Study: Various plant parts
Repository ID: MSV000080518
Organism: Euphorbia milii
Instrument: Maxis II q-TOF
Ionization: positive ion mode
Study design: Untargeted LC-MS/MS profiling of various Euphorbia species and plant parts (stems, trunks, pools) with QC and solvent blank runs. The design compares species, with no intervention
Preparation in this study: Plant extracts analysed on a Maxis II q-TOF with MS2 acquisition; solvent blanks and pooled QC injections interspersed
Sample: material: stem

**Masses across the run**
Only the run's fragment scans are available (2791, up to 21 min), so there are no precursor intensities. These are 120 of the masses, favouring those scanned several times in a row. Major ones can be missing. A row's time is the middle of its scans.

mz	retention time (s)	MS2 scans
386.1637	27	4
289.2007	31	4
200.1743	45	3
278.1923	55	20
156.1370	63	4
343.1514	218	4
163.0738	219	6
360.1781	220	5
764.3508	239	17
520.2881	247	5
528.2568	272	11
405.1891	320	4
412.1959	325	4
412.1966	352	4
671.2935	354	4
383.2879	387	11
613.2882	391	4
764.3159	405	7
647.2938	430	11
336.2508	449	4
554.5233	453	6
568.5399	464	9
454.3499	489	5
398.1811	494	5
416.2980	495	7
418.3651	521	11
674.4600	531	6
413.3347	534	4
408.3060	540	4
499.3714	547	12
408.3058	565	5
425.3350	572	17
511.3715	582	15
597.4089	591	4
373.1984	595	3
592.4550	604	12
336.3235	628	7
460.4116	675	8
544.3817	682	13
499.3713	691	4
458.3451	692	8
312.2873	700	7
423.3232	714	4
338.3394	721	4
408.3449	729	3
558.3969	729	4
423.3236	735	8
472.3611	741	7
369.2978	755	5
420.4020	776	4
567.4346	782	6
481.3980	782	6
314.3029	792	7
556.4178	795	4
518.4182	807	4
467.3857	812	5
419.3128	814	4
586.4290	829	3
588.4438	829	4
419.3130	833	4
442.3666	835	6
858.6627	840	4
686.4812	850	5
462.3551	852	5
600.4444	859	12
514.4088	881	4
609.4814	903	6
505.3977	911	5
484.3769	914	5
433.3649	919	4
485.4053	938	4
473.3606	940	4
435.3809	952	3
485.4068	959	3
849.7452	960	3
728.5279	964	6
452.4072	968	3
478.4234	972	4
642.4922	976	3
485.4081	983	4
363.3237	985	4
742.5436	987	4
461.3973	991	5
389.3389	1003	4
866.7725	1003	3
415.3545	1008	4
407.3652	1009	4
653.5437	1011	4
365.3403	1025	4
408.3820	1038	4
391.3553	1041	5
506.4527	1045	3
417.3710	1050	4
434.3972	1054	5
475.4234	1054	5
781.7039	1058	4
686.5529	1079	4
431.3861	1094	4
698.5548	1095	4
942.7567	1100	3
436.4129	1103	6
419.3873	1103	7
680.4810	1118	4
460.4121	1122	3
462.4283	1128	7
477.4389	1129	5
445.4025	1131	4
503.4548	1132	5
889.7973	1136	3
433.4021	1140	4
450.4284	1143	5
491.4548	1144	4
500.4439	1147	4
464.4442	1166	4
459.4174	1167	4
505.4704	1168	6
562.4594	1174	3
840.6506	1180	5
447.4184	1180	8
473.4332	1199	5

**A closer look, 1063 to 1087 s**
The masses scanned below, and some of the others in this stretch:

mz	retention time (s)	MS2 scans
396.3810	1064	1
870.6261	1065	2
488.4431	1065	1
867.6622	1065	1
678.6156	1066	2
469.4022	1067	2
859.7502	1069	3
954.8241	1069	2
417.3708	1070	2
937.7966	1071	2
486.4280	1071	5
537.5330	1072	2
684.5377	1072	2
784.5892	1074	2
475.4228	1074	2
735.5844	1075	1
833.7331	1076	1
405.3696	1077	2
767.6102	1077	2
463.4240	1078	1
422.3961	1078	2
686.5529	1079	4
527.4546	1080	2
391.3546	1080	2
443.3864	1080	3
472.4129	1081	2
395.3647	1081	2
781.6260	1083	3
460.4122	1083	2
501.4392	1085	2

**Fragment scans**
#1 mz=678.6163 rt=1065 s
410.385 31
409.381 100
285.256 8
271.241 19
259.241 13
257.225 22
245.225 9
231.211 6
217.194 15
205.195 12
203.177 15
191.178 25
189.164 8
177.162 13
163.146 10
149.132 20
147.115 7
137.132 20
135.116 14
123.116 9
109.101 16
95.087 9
Best ion formula, uncertain: C46H80NO2+.
Annotated peaks:
m/z 95.087 C7H11+
m/z 109.101 C8H13+
m/z 123.116 C9H15+
m/z 135.116 C10H15+
m/z 137.132 C10H17+
m/z 147.115 C11H15+
m/z 149.132 C11H17+
m/z 163.146 C12H19+
m/z 177.162 C13H21+
m/z 189.164 C14H21+
m/z 191.178 C14H23+
m/z 203.177 C15H23+
m/z 205.195 C15H25+
m/z 217.194 C16H25+
m/z 231.211 C17H27+
m/z 245.225 C18H29+
m/z 257.225 C19H29+
m/z 259.241 C19H31+
m/z 271.241 C20H31+
m/z 285.256 C21H33+
m/z 409.381 C30H49+

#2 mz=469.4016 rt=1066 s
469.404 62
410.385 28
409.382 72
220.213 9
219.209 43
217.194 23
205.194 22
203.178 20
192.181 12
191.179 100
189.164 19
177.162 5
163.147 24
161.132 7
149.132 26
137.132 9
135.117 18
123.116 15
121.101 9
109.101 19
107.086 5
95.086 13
Ion formula C32H53O2+; adduct and structure open. Class: Prenol lipids.
Annotated peaks:
m/z 95.086 C7H11+
m/z 107.086 C8H11+
m/z 109.101 C8H13+
m/z 121.101 C9H13+
m/z 123.116 C9H15+
m/z 135.117 C10H15+
m/z 137.132 C10H17+
m/z 149.132 C11H17+
m/z 161.132 C12H17+
m/z 163.147 C12H19+
m/z 177.162 C13H21+
m/z 189.164 C14H21+
m/z 191.179 C14H23+
m/z 203.178 C15H23+
m/z 205.194 C15H25+
m/z 217.194 C16H25+
m/z 219.209 C16H27+
m/z 409.382 C30H49+ loss of C2H4O2
m/z 469.404 precursor

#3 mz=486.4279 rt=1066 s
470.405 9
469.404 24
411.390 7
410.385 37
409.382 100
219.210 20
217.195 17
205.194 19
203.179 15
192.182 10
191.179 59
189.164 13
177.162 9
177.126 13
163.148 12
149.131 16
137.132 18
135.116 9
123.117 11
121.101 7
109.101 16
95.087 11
Ion C32H56NO2+, likely [M+NH4]+ of C32H52O2; structure open. Class: Prenol lipids.
Annotated peaks:
m/z 95.087 C7H11+
m/z 109.101 C8H13+
m/z 121.101 C9H13+
m/z 123.117 C9H15+
m/z 135.116 C10H15+
m/z 137.132 C10H17+
m/z 149.131 C11H17+
m/z 163.148 C12H19+
m/z 177.126 C12H17O+
m/z 177.162 C13H21+
m/z 189.164 C14H21+
m/z 191.179 C14H23+
m/z 203.179 C15H23+
m/z 205.194 C15H25+
m/z 217.195 C16H25+
m/z 219.210 C16H27+
m/z 409.382 C30H49+ loss of C2H7NO2
m/z 469.404 C32H53O2+ loss of NH3
Ranked candidates for C32H52O2 [M+NH4]+:
lupeol acetate, C=C(C)C1CCC2(C)CCC3(C)C(CCC4C5(C)CCC(OC(C)=O)C(C)(C)C5CCC43C)C12, p=0.19
taraxasterol acetate, C=C1CCC2(C)CCC3(C)C(CCC4C5(C)CCC(OC(C)=O)C(C)(C)C5CCC43C)C2C1C, p=0.12
Germanicol acetate, CC(=O)OC1CCC2(C)C(CCC3(C)C2CCC2C4=CC(C)(C)CCC4(C)CCC23C)C1(C)C, p=0.09
not listed, p=0.60

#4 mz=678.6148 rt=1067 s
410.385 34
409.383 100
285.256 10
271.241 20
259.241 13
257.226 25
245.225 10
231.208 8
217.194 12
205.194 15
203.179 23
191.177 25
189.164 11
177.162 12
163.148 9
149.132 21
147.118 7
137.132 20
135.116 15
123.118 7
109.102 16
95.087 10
Best ion formula, uncertain: C46H80NO2+.
Annotated peaks:
m/z 95.087 C7H11+
m/z 109.102 C8H13+
m/z 123.118 C9H15+
m/z 135.116 C10H15+
m/z 137.132 C10H17+
m/z 147.118 C11H15+
m/z 149.132 C11H17+
m/z 163.148 C12H19+
m/z 177.162 C13H21+
m/z 189.164 C14H21+
m/z 191.177 C14H23+
m/z 203.179 C15H23+
m/z 205.194 C15H25+
m/z 217.194 C16H25+
m/z 231.208 C17H27+
m/z 245.225 C18H29+
m/z 257.226 C19H29+
m/z 259.241 C19H31+
m/z 271.241 C20H31+
m/z 285.256 C21H33+
m/z 409.383 C30H49+

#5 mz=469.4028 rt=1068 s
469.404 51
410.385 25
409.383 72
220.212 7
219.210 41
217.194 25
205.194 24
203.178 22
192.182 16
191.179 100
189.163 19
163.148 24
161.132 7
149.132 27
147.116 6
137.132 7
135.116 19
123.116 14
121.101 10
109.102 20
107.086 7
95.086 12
Ion formula C32H53O2+; adduct and structure open. Class: Prenol lipids.
Annotated peaks:
m/z 95.086 C7H11+
m/z 107.086 C8H11+
m/z 109.102 C8H13+
m/z 121.101 C9H13+
m/z 123.116 C9H15+
m/z 135.116 C10H15+
m/z 137.132 C10H17+
m/z 147.116 C11H15+
m/z 149.132 C11H17+
m/z 161.132 C12H17+
m/z 163.148 C12H19+
m/z 189.163 C14H21+
m/z 191.179 C14H23+
m/z 203.178 C15H23+
m/z 205.194 C15H25+
m/z 217.194 C16H25+
m/z 219.210 C16H27+
m/z 409.383 C30H49+ loss of C2H4O2
m/z 469.404 precursor

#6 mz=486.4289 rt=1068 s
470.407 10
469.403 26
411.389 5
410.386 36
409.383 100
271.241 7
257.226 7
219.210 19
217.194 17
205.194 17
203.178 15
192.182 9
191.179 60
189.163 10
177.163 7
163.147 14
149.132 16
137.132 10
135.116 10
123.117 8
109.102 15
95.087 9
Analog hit: 6a-Acetoxy-17(21)-hopene | CC(=O)OC1CC2(C)C(CCC3C4(C)CCC(C(C)C)=C4CCC32C)C2(C)CCCC(C)(C)C12 | [M+H]+ | delta +17.0265 | +H3N. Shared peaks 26, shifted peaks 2. Ion formula C32H56NO2+. The scaffold is a hypothesis.
Annotated peaks:
m/z 109.102 C8H13+
m/z 135.116 C10H15+
m/z 137.132 C10H17+
m/z 149.132 C11H17+
m/z 163.147 C12H19+
m/z 177.163 C13H21+
m/z 189.163 C14H21+
m/z 191.179 C14H23+
m/z 203.178 C15H23+
m/z 205.194 C15H25+
m/z 217.194 C16H25+
m/z 257.226 C19H29+
m/z 271.241 C20H31+

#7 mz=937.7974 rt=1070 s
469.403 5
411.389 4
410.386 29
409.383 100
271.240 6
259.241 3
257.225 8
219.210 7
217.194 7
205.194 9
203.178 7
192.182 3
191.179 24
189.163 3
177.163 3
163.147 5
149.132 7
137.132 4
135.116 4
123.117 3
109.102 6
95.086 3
Best ion formula, uncertain: C64H105O4+.
Annotated peaks:
m/z 109.102 C8H13+
m/z 135.116 C10H15+
m/z 137.132 C10H17+
m/z 149.132 C11H17+
m/z 163.147 C12H19+
m/z 191.179 C14H23+
m/z 203.178 C15H23+
m/z 205.194 C15H25+
m/z 217.194 C16H25+
m/z 219.210 C16H27+
m/z 257.225 C19H29+
m/z 271.240 C20H31+
m/z 409.383 C30H49+
m/z 469.403 C32H53O2+
Ranked candidates for C32H52O2 [2M+H]+:
CC(=O)OC1CCC2(C)C(CCC3(C)C2CC=C2C4C(C)C(C)CCC4(C)CCC23C)C1(C)C, p=0.09
beta-amyrin acetate, CC(=O)OC1CCC2(C)C(CCC3(C)C2CC=C2C4CC(C)(C)CCC4(C)CCC23C)C1(C)C, p=0.06
not listed, p=0.85

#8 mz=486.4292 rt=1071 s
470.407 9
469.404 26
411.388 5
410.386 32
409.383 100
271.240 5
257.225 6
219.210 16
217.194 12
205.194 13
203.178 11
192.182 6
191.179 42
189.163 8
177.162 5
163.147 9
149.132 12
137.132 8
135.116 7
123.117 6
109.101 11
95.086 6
Ion C32H56NO2+, likely [M+NH4]+ of C32H52O2; structure open. Class: Prenol lipids.
Annotated peaks:
m/z 95.086 C7H11+
m/z 109.101 C8H13+
m/z 123.117 C9H15+
m/z 135.116 C10H15+
m/z 137.132 C10H17+
m/z 149.132 C11H17+
m/z 163.147 C12H19+
m/z 177.162 C13H21+
m/z 189.163 C14H21+
m/z 191.179 C14H23+
m/z 203.178 C15H23+
m/z 205.194 C15H25+
m/z 217.194 C16H25+
m/z 219.210 C16H27+
m/z 257.225 C19H29+
m/z 271.240 C20H31+
m/z 409.383 C30H49+ loss of C2H7NO2
m/z 469.404 C32H53O2+ loss of NH3
Ranked candidates for C32H52O2 [M+NH4]+:
lupeol acetate, C=C(C)C1CCC2(C)CCC3(C)C(CCC4C5(C)CCC(OC(C)=O)C(C)(C)C5CCC43C)C12, p=0.19
taraxasterol acetate, C=C1CCC2(C)CCC3(C)C(CCC4C5(C)CCC(OC(C)=O)C(C)(C)C5CCC43C)C2C1C, p=0.12
Germanicol acetate, CC(=O)OC1CCC2(C)C(CCC3(C)C2CCC2C4=CC(C)(C)CCC4(C)CCC23C)C1(C)C, p=0.09
not listed, p=0.60

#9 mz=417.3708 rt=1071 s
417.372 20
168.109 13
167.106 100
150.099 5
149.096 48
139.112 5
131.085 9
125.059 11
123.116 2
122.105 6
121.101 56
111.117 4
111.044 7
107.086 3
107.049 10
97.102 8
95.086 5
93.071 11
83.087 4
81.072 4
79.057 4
Best ion formula, uncertain: C28H49O2+.
Annotated peaks:
m/z 83.087 C6H11+
m/z 93.071 C7H9+
m/z 95.086 C7H11+
m/z 97.102 C7H13+
m/z 107.049 C7H7O+
m/z 111.044 C6H7O2+
m/z 121.101 C9H13+
m/z 125.059 C7H9O2+
m/z 131.085 C10H11+
m/z 139.112 C9H15O+
m/z 149.096 C10H13O+
m/z 167.106 C10H15O2+
m/z 417.372 precursor

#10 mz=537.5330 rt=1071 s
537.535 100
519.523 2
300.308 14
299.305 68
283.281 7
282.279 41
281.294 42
Tentatively N-[2-(hexadecanoylamino)ethyl]hexadecanamide, CCCCCCCCCCCCCCCC(=O)NCCNC(=O)CCCCCCCCCCCCCCC or a related isomer (C34H68N2O2, [M+H]+). Class: Fatty Acyls.
Annotated peaks:
m/z 281.294 C18H37N2+
m/z 282.279 C18H36NO+
m/z 299.305 C18H39N2O+
m/z 537.535 precursor

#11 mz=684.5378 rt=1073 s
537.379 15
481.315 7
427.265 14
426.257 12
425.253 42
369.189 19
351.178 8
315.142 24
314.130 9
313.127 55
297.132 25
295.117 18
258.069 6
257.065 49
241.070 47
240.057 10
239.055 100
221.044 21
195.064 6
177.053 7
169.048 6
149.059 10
Best ion formula, uncertain: C39H74NO8+.
Annotated peaks:
m/z 149.059 C9H9O2+
m/z 169.048 C8H9O4+
m/z 177.053 C10H9O3+
m/z 195.064 C10H11O4+
m/z 221.044 C11H9O5+
m/z 239.055 C11H11O6+
m/z 241.070 C11H13O6+
m/z 257.065 C11H13O7+
m/z 295.117 C15H19O6+
m/z 297.132 C15H21O6+
m/z 313.127 C15H21O7+
m/z 315.142 C15H23O7+
m/z 369.189 C19H29O7+
m/z 427.265 C23H39O7+

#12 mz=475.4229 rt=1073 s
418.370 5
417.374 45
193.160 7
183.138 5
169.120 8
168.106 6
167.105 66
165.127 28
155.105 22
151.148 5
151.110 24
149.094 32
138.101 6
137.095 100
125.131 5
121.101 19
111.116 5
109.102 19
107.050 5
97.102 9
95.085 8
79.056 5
Low-mass fragments fit 125.131 C9H17+, 111.116 C8H15+, 109.102 C8H13+, 97.102 C7H13+. Tentative formulas, best first: C30H55N2O2+, score 0.20.

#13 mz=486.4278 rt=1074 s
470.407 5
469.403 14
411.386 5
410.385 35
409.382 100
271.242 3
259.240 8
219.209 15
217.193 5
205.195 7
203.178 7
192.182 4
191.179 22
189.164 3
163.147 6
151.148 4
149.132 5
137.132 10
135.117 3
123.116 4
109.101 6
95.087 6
Ion C32H56NO2+, likely [M+NH4]+ of C32H52O2; structure open. Class: Prenol lipids.
Annotated peaks:
m/z 95.087 C7H11+
m/z 109.101 C8H13+
m/z 123.116 C9H15+
m/z 137.132 C10H17+
m/z 149.132 C11H17+
m/z 163.147 C12H19+
m/z 191.179 C14H23+
m/z 203.178 C15H23+
m/z 205.195 C15H25+
m/z 217.193 C16H25+
m/z 219.209 C16H27+
m/z 259.240 C19H31+
m/z 409.382 C30H49+ loss of C2H7NO2
m/z 469.403 C32H53O2+ loss of NH3
Ranked candidates for C32H52O2 [M+NH4]+:
lupeol acetate, C=C(C)C1CCC2(C)CCC3(C)C(CCC4C5(C)CCC(OC(C)=O)C(C)(C)C5CCC43C)C12, p=0.19
taraxasterol acetate, C=C1CCC2(C)CCC3(C)C(CCC4C5(C)CCC(OC(C)=O)C(C)(C)C5CCC43C)C2C1C, p=0.12
Germanicol acetate, CC(=O)OC1CCC2(C)C(CCC3(C)C2CCC2C4=CC(C)(C)CCC4(C)CCC23C)C1(C)C, p=0.09
not listed, p=0.60

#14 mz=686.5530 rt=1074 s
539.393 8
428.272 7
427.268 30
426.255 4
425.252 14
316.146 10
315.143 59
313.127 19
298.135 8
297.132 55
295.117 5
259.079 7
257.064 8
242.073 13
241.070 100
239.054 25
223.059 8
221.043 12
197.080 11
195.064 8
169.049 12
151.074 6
Best ion formula, uncertain: C39H76NO8+.
Annotated peaks:
m/z 151.074 C9H11O2+
m/z 169.049 C8H9O4+
m/z 195.064 C10H11O4+
m/z 197.080 C10H13O4+
m/z 221.043 C11H9O5+
m/z 223.059 C11H11O5+
m/z 239.054 C11H11O6+
m/z 241.070 C11H13O6+
m/z 257.064 C11H13O7+
m/z 259.079 C11H15O7+
m/z 295.117 C15H19O6+
m/z 297.132 C15H21O6+
m/z 313.127 C15H21O7+
m/z 315.143 C15H23O7+

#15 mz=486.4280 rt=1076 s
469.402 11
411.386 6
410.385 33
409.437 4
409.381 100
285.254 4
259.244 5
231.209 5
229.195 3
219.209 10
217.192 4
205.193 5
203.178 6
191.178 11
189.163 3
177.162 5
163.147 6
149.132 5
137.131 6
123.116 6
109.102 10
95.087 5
Ion C32H56NO2+, likely [M+NH4]+ of C32H52O2; structure open. Class: Prenol lipids.
Annotated peaks:
m/z 95.087 C7H11+
m/z 109.102 C8H13+
m/z 123.116 C9H15+
m/z 137.131 C10H17+
m/z 149.132 C11H17+
m/z 163.147 C12H19+
m/z 177.162 C13H21+
m/z 191.178 C14H23+
m/z 203.178 C15H23+
m/z 205.193 C15H25+
m/z 219.209 C16H27+
m/z 231.209 C17H27+
m/z 259.244 C19H31+
m/z 409.381 C30H49+ loss of C2H7NO2
m/z 469.402 C32H53O2+ loss of NH3
Ranked candidates for C32H52O2 [M+NH4]+:
lupeol acetate, C=C(C)C1CCC2(C)CCC3(C)C(CCC4C5(C)CCC(OC(C)=O)C(C)(C)C5CCC43C)C12, p=0.19
taraxasterol acetate, C=C1CCC2(C)CCC3(C)C(CCC4C5(C)CCC(OC(C)=O)C(C)(C)C5CCC43C)C2C1C, p=0.12
Germanicol acetate, CC(=O)OC1CCC2(C)C(CCC3(C)C2CCC2C4=CC(C)(C)CCC4(C)CCC23C)C1(C)C, p=0.09
not listed, p=0.60

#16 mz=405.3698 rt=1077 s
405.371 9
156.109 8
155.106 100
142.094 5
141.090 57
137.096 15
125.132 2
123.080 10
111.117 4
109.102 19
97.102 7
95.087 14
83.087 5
Low-mass fragments fit 109.102 C8H13+, 97.102 C7H13+, 95.087 C7H11+. Tentative formulas, best first: C27H49O2+, score 0.44.

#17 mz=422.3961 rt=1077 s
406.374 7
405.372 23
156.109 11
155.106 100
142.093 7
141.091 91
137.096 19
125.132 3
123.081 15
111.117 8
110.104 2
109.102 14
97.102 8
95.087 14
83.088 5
Losses from the precursor: NH3 to 405.372. Tentative formulas, best first: C27H52NO2+, score 0.63. If C27H52NO2+: assigned product ions: 405.372 C27H49O2+, 155.106 C9H15O2+, 141.091 C8H13O2+, 137.096 C9H13O+, 123.081 C8H11O+, 111.117 C8H15+, 109.102 C8H13+, 97.102 C7H13+, 95.087 C7H11+.

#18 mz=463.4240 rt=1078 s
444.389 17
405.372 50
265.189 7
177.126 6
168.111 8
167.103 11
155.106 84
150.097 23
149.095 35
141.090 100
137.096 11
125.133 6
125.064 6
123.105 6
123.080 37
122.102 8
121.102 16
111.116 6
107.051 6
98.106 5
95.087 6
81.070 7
Low-mass fragments fit 125.133 C9H17+, 121.102 C9H13+, 111.116 C8H15+, 95.087 C7H11+, 81.070 C6H9+. Tentative formulas, best first: C29H55N2O2+, score 0.39.

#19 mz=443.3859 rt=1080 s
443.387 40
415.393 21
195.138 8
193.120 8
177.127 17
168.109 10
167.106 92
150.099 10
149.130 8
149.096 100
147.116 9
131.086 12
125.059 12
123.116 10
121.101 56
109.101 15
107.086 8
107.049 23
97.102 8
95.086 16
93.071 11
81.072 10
Ion formula C30H51O2+; adduct and structure open.
Annotated peaks:
m/z 93.071 C7H9+
m/z 95.086 C7H11+
m/z 97.102 C7H13+
m/z 107.049 C7H7O+
m/z 107.086 C8H11+
m/z 109.101 C8H13+
m/z 121.101 C9H13+
m/z 123.116 C9H15+
m/z 125.059 C7H9O2+
m/z 131.086 C10H11+
m/z 147.116 C11H15+
m/z 149.096 C10H13O+
m/z 167.106 C10H15O2+
m/z 177.127 C12H17O+
m/z 193.120 C12H17O2+
m/z 195.138 C12H19O2+
m/z 415.393 C29H51O+ loss of CO
m/z 443.387 precursor

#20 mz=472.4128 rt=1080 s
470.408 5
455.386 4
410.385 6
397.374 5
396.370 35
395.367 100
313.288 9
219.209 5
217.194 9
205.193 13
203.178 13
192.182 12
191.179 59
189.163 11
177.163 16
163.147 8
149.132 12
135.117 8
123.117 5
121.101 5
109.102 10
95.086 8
Ion C31H54NO2+, likely [M+NH4]+ of C31H50O2; structure open.
Annotated peaks:
m/z 95.086 C7H11+
m/z 109.102 C8H13+
m/z 121.101 C9H13+
m/z 123.117 C9H15+
m/z 135.117 C10H15+
m/z 149.132 C11H17+
m/z 163.147 C12H19+
m/z 177.163 C13H21+
m/z 189.163 C14H21+
m/z 191.179 C14H23+
m/z 203.178 C15H23+
m/z 205.193 C15H25+
m/z 217.194 C16H25+
m/z 219.209 C16H27+
m/z 313.288 C23H37+
m/z 395.367 C29H47+ loss of C2H7NO2
m/z 455.386 C31H51O2+ loss of NH3

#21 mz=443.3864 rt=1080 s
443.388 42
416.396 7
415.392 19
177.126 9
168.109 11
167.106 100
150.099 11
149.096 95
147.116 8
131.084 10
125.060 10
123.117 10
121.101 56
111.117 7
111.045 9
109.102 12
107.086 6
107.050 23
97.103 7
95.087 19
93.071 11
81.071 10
Ion formula C30H51O2+; adduct and structure open.
Annotated peaks:
m/z 81.071 C6H9+
m/z 93.071 C7H9+
m/z 95.087 C7H11+
m/z 97.103 C7H13+
m/z 107.050 C7H7O+
m/z 107.086 C8H11+
m/z 109.102 C8H13+
m/z 111.045 C6H7O2+
m/z 111.117 C8H15+
m/z 121.101 C9H13+
m/z 123.117 C9H15+
m/z 125.060 C7H9O2+
m/z 131.084 C10H11+
m/z 147.116 C11H15+
m/z 149.096 C10H13O+
m/z 167.106 C10H15O2+
m/z 177.126 C12H17O+
m/z 415.392 C29H51O+ loss of CO
m/z 443.388 precursor

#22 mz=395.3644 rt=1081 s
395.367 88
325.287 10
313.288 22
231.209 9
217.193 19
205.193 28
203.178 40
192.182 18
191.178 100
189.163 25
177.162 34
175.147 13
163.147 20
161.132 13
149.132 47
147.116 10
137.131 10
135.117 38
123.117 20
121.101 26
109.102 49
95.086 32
Tentative formulas, best first: C29H47+, score 0.53; C24H47N2O2+, score 0.13. If C29H47+: assigned product ions: 325.287 C24H37+, 313.288 C23H37+, 231.209 C17H27+, 217.193 C16H25+, 205.193 C15H25+, 203.178 C15H23+, 191.178 C14H23+, 189.163 C14H21+, 177.162 C13H21+, 175.147 C13H19+, 163.147 C12H19+, 161.132 C12H17+, 149.132 C11H17+, 147.116 C11H15+, 137.131 C10H17+, 135.117 C10H15+, 123.117 C9H15+, 121.101 C9H13+, 109.102 C8H13+, 95.086 C7H11+.

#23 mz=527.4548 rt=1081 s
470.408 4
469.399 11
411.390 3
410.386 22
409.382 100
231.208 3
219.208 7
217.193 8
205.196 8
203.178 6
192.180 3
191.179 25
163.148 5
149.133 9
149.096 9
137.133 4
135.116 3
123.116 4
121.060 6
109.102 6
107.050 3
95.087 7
Ion formula C34H59N2O2+; adduct and structure open. This ion alone may not settle the call.
Annotated peaks:
m/z 95.087 C7H11+
m/z 109.102 C8H13+
m/z 137.133 C10H17+
m/z 149.096 C10H13O+
m/z 149.133 C11H17+
m/z 163.148 C12H19+
m/z 191.179 C14H23+
m/z 203.178 C15H23+
m/z 205.196 C15H25+
m/z 219.208 C11H27N2O2+
m/z 469.399 C32H53O2+ loss of C2H6N2

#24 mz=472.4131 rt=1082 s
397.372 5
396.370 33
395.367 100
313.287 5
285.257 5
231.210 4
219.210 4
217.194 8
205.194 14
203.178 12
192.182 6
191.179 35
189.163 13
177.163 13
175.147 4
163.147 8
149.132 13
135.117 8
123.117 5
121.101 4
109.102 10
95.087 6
Ion C31H54NO2+, likely [M+NH4]+ of C31H50O2; structure open.
Annotated peaks:
m/z 95.087 C7H11+
m/z 109.102 C8H13+
m/z 123.117 C9H15+
m/z 135.117 C10H15+
m/z 149.132 C11H17+
m/z 163.147 C12H19+
m/z 175.147 C13H19+
m/z 177.163 C13H21+
m/z 189.163 C14H21+
m/z 191.179 C14H23+
m/z 203.178 C15H23+
m/z 205.194 C15H25+
m/z 217.194 C16H25+
m/z 231.210 C17H27+
m/z 285.257 C21H33+
m/z 313.287 C23H37+
m/z 395.367 C29H47+ loss of C2H7NO2

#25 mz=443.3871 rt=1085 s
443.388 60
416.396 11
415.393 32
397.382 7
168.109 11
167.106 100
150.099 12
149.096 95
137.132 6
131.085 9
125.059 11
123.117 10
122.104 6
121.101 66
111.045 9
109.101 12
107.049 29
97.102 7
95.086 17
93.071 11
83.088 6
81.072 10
Ion formula C30H51O2+; adduct and structure open.
Annotated peaks:
m/z 93.071 C7H9+
m/z 95.086 C7H11+
m/z 97.102 C7H13+
m/z 107.049 C7H7O+
m/z 109.101 C8H13+
m/z 111.045 C6H7O2+
m/z 121.101 C9H13+
m/z 123.117 C9H15+
m/z 125.059 C7H9O2+
m/z 131.085 C10H11+
m/z 137.132 C10H17+
m/z 149.096 C10H13O+
m/z 167.106 C10H15O2+
m/z 397.382 C29H49+ loss of CH2O2
m/z 415.393 C29H51O+ loss of CO
m/z 443.388 precursor

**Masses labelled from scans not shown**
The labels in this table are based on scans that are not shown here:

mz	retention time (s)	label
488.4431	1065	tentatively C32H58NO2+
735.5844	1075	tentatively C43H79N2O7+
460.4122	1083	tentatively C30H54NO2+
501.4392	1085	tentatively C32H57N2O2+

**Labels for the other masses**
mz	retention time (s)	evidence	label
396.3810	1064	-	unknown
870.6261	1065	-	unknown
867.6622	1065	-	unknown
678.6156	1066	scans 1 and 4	tentatively C46H80NO2+
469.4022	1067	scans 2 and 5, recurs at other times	C32H53O2+ (perhaps background, or a peak's tail)
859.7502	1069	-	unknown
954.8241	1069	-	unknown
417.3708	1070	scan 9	tentatively C28H49O2+
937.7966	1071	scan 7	tentatively C64H105O4+
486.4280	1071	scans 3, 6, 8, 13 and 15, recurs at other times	probably C32H52O2 [M+NH4]+ (perhaps background, or a peak's tail)
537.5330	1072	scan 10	tentatively N-[2-(hexadecanoylamino)ethyl]hexadecanamide or an isomer, C34H68N2O2 [M+H]+, usually a lab contaminant
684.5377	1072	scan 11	tentatively C39H74NO8+
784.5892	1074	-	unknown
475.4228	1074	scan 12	unknown
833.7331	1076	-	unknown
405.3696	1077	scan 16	unknown
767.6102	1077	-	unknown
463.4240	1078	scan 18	unknown
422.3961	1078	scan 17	unknown
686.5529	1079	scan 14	tentatively C39H76NO8+
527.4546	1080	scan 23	probably C34H59N2O2+
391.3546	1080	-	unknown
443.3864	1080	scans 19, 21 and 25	C30H51O2+
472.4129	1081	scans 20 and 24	probably C31H50O2 [M+NH4]+
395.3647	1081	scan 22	unknown
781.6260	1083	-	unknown